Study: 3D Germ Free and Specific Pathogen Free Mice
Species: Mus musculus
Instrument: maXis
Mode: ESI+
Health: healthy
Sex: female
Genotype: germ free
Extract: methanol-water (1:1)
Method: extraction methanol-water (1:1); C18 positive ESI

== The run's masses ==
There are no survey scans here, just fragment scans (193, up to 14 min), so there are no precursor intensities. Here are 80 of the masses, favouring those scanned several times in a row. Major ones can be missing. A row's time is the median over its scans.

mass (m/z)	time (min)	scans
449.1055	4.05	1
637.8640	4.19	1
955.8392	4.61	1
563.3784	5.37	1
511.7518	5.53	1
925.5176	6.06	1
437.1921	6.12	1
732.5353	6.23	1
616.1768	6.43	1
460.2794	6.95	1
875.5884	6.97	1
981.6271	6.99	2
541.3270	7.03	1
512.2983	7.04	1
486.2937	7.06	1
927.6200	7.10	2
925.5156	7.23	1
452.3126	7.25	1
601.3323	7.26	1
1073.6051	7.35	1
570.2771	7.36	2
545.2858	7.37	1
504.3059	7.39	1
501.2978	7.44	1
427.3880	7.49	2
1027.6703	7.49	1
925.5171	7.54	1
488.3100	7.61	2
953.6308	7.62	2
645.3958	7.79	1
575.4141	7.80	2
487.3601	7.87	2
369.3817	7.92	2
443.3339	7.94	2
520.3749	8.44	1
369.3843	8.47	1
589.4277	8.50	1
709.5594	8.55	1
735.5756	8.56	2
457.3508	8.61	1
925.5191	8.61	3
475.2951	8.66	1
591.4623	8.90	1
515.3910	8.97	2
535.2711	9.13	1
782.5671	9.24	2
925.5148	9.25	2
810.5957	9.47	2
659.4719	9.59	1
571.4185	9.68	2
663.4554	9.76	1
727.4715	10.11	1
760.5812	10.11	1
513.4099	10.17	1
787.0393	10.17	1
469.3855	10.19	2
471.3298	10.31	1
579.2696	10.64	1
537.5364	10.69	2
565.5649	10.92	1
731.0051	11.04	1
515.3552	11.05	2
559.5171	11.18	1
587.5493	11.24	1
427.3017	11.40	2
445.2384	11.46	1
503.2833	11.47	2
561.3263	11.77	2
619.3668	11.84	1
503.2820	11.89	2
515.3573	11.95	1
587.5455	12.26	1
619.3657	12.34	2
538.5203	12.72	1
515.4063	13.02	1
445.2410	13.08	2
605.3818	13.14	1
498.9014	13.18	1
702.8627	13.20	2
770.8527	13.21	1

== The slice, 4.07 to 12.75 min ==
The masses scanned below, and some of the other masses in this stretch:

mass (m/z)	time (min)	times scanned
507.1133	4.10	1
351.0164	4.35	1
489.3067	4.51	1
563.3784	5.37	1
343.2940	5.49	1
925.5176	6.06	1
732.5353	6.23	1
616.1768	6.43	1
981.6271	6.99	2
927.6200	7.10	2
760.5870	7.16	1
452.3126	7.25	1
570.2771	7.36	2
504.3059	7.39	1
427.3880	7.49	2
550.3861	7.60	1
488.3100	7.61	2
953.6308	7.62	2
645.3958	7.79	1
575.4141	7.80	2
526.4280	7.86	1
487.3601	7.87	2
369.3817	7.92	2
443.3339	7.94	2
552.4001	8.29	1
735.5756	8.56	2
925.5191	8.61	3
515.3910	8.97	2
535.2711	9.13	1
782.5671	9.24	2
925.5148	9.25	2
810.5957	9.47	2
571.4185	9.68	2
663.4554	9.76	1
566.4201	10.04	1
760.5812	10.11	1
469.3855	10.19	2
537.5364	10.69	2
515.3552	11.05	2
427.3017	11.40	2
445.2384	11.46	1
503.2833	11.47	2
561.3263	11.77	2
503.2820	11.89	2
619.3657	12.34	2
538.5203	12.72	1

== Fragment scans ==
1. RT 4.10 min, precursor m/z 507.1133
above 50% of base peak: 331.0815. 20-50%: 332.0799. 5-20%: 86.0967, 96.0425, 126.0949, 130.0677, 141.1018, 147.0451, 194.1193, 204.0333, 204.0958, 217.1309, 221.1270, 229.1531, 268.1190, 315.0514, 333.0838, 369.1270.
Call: Mass differences fit C6H8O6 to 331.0815. Fragments with one fitting formula: 86.0967 C5H12N+. Formula: undetermined. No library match.

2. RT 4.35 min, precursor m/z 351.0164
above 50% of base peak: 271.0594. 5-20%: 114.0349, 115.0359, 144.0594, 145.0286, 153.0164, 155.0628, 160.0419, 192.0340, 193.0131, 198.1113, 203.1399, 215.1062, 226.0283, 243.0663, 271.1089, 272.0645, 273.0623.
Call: Ion formula C15H11O8S+; adduct and structure open.
Structure candidates for C15H10O8S [M+H]+, most likely first:
  Genistein 7-sulfate, O=c1c(-c2ccc(O)cc2)coc2cc(OS(=O)(=O)O)cc(O)c12: 0.17
  O=c1cc(-c2cccc(OS(=O)(=O)O)c2)oc2cc(O)c(O)cc12: 0.04
  none of these: 0.79
Peak formulas, by exact mass:
  271.0594 C15H11O5+ (SO3 lost)
  243.0663 C14H11O4+
  193.0131 C9H5O5+
  145.0286 C9H5O2+

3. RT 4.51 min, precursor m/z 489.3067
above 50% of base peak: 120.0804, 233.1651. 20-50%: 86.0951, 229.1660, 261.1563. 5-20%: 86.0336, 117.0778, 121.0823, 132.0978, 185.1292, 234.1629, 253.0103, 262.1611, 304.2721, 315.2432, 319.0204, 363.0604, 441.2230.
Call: C26H41N4O5+; most likely C26H40N4O5 as [M+H]+. No structure assigned.
Peak formulas, by exact mass:
  315.2432 C20H31N2O+
  261.1563 C10H21N4O4+
  233.1651 C14H21N2O+
  229.1660 C10H21N4O2+
  185.1292 C9H17N2O2+
  120.0804 C8H10N+

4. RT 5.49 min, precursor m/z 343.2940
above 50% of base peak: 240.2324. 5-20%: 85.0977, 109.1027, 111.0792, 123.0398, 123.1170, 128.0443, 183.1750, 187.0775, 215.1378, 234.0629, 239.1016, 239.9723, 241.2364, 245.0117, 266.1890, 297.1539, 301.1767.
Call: Ion formula C19H39N2O3+; adduct and structure open.
Peak formulas, by exact mass:
  240.2324 C15H30NO+
  215.1378 C10H19N2O3+
  183.1750 C12H23O+
  123.1170 C9H15+

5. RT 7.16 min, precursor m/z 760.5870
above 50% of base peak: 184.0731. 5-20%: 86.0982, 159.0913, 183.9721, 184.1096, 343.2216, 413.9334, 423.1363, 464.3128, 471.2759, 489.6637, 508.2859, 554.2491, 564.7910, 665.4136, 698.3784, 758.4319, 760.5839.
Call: [M+H]+ of PC 34:1, C42H82NO8P (rule-based lipid annotation).
Peak formulas, by exact mass:
  760.5839 C42H83NO8P+ precursor
  464.3128 C23H47NO6P+
  184.1096 C6H19NO3P+
  184.0731 C5H15NO4P+

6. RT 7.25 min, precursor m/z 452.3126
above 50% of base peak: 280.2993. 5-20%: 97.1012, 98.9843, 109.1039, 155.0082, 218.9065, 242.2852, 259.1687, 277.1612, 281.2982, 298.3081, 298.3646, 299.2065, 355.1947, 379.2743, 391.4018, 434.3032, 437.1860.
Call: Ion formula C22H47NO6P+; adduct and structure open.
Peak formulas, by exact mass:
  434.3032 C22H45NO5P+ (H2O lost)
  280.2993 C19H38N+
  242.2852 C16H36N+
  98.9843 H4O4P+
  97.1012 C7H13+

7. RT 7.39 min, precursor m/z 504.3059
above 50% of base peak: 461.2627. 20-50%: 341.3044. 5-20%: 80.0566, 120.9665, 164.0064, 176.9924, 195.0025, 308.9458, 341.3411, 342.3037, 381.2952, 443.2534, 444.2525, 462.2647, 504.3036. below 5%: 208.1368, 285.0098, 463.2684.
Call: C23H48NO7P, [M+Na]+: LPE 18:0 or an isomer (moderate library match).
Peak formulas, by exact mass:
  504.3036 C23H48NNaO7P+ precursor
  461.2627 C21H43NaO7P+ (C2H5N lost)
  443.2534 C21H41NaO6P+ (C2H7NO lost)
  381.2952 C21H42NaO4+
  341.3044 C21H41O3+
  195.0025 C3H9NaO6P+
  176.9924 C3H7NaO5P+

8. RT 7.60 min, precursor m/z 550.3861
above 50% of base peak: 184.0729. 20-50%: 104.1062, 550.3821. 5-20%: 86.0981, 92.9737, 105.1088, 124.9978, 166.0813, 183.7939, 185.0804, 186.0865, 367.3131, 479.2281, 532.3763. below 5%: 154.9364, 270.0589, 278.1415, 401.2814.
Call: Lipid: LPC 20:1 (C28H56NO7P, [M+H]+).
Peak formulas, by exact mass:
  550.3821 C28H57NO7P+ precursor
  532.3763 C28H55NO6P+ (H2O lost)
  401.2814 C22H42O4P+
  185.0804 C9H13O4+
  184.0729 C5H15NO4P+
  104.1062 C5H14NO+
  92.9737 CH2O3P+

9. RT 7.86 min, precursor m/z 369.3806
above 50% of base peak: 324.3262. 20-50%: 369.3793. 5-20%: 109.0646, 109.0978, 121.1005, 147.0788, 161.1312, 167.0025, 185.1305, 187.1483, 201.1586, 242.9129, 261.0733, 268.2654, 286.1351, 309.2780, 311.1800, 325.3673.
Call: Fragments with one fitting formula: 121.1005 C9H13+. Formula: undetermined. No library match.

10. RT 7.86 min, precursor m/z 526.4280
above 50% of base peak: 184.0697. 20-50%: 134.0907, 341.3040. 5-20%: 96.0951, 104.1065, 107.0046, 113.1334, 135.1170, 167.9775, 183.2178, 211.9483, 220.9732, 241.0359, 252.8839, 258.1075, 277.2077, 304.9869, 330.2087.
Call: Fragments with one fitting formula: 135.1170 C10H15+, 113.1334 C8H17+, 104.1065 C5H14NO+. Formula: undetermined. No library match.

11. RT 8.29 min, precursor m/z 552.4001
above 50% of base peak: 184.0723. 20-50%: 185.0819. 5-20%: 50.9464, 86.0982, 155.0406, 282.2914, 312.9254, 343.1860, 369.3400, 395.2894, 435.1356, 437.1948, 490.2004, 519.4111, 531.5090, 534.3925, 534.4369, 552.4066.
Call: [M+H]+ of LPC 20:0, C28H58NO7P (rule-based lipid annotation).
Peak formulas, by exact mass:
  552.4066 C28H59NO7P+ precursor
  534.3925 C28H57NO6P+ (H2O lost)
  369.3400 C26H43N+•
  343.1860 C14H32O7P+
  185.0819 C9H13O4+
  184.0723 C5H15NO4P+

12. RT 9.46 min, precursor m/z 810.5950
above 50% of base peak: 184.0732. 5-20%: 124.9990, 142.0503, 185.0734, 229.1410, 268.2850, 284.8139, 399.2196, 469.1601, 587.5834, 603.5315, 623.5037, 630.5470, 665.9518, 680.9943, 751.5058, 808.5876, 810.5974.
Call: phosphatidylcholine; PC 38:4; C46H84NO8P; [M+H]+.
Peak formulas, by exact mass:
  810.5974 C46H85NO8P+ precursor
  630.5470 C40H72NO4+
  603.5315 C39H71O4+
  184.0732 C5H15NO4P+
  142.0503 C6H8NO3+
  124.9990 C2H6O4P+

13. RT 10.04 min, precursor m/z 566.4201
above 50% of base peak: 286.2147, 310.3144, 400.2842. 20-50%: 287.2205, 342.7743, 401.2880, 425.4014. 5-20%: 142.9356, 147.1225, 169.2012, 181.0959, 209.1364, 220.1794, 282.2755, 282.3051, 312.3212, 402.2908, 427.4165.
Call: lysophosphatidylethanolamine; LPE 24:0; C29H60NO7P; [M+H]+. Branching and the place of the chain on the backbone are not determined.
Peak formulas, by exact mass:
  427.4165 C27H55O3+
  425.4014 C27H53O3+
  400.2842 C18H43NO6P+

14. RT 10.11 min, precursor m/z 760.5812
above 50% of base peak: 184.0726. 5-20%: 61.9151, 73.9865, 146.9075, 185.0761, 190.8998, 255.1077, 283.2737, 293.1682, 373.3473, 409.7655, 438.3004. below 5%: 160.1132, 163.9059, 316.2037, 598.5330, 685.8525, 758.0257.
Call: [M+H]+ of PC 34:1, C42H82NO8P (rule-based lipid annotation).
Peak formulas, by exact mass:
  598.5330 C36H73NO3P+
  438.3004 C21H45NO6P+
  373.3473 C26H45O+
  316.2037 C16H31NO3P+
  184.0726 C5H15NO4P+
  73.9865 CNO3+

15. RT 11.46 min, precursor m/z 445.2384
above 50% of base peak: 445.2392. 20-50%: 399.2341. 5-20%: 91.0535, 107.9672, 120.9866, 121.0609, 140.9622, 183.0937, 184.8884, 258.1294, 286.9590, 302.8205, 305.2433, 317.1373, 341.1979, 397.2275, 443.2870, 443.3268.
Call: Mass differences fit CH2O2 to 399.2341. Fragments with one fitting formula: 91.0535 C7H7+. Formula: undetermined. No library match.

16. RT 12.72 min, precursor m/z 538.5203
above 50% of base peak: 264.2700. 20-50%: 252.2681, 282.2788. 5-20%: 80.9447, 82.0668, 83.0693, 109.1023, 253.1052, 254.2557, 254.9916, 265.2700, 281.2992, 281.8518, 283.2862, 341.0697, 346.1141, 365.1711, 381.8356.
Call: Level 3: Cer 18:1;O2/16:0 | C34H67NO3 | [M+H]+.
Peak formulas, by exact mass:
  282.2788 C18H36NO+
  264.2700 C18H34N+
  252.2681 C17H34N+

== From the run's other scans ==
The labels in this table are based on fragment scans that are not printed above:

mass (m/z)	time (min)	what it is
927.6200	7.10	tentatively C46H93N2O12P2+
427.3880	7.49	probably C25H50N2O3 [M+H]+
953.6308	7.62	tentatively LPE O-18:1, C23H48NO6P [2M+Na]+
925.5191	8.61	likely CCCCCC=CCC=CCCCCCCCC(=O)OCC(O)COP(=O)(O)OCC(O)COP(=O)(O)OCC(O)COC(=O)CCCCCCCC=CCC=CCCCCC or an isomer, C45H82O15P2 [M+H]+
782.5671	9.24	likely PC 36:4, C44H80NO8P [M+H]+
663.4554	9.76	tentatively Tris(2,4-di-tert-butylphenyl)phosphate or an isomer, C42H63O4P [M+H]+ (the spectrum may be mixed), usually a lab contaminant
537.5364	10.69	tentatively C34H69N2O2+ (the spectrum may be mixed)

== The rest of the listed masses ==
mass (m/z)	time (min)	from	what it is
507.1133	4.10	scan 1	unknown
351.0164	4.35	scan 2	C15H11O8S+
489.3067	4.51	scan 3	probably C26H40N4O5 [M+H]+
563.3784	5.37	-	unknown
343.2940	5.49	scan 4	C19H39N2O3+
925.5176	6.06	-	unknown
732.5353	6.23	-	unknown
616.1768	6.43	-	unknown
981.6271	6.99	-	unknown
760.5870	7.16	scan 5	PC 34:1, C42H82NO8P [M+H]+
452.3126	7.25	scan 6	C22H47NO6P+
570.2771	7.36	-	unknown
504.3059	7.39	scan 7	tentatively LPE 18:0 or an isomer, C23H48NO7P [M+Na]+
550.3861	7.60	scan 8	LPC 20:1, C28H56NO7P [M+H]+
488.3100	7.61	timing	probably [M+Na]+ of the molecule that gives 953.6308 (tentatively LPE O-18:1)
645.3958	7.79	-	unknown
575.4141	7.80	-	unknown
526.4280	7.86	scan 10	unknown
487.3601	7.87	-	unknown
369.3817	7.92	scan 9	unknown
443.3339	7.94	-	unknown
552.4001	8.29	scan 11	LPC 20:0, C28H58NO7P [M+H]+
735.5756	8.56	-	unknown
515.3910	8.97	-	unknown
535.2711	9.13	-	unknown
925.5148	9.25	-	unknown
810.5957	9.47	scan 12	PC 38:4, C46H84NO8P [M+H]+
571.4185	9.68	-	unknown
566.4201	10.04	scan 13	LPE 24:0, C29H60NO7P [M+H]+
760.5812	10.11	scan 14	PC 34:1, C42H82NO8P [M+H]+
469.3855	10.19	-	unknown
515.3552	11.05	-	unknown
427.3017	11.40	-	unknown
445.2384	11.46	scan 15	unknown
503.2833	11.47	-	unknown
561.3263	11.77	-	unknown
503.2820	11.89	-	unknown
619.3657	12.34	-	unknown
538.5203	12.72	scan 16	Cer 18:1;O2/16:0, C34H67NO3 [M+H]+

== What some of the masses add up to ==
- At 7.62 min, 2 masses probably come from one molecule, tentatively LPE O-18:1 (C23H48NO6P): 953.6308 [2M+Na]+ and 488.3100 [M+Na]+.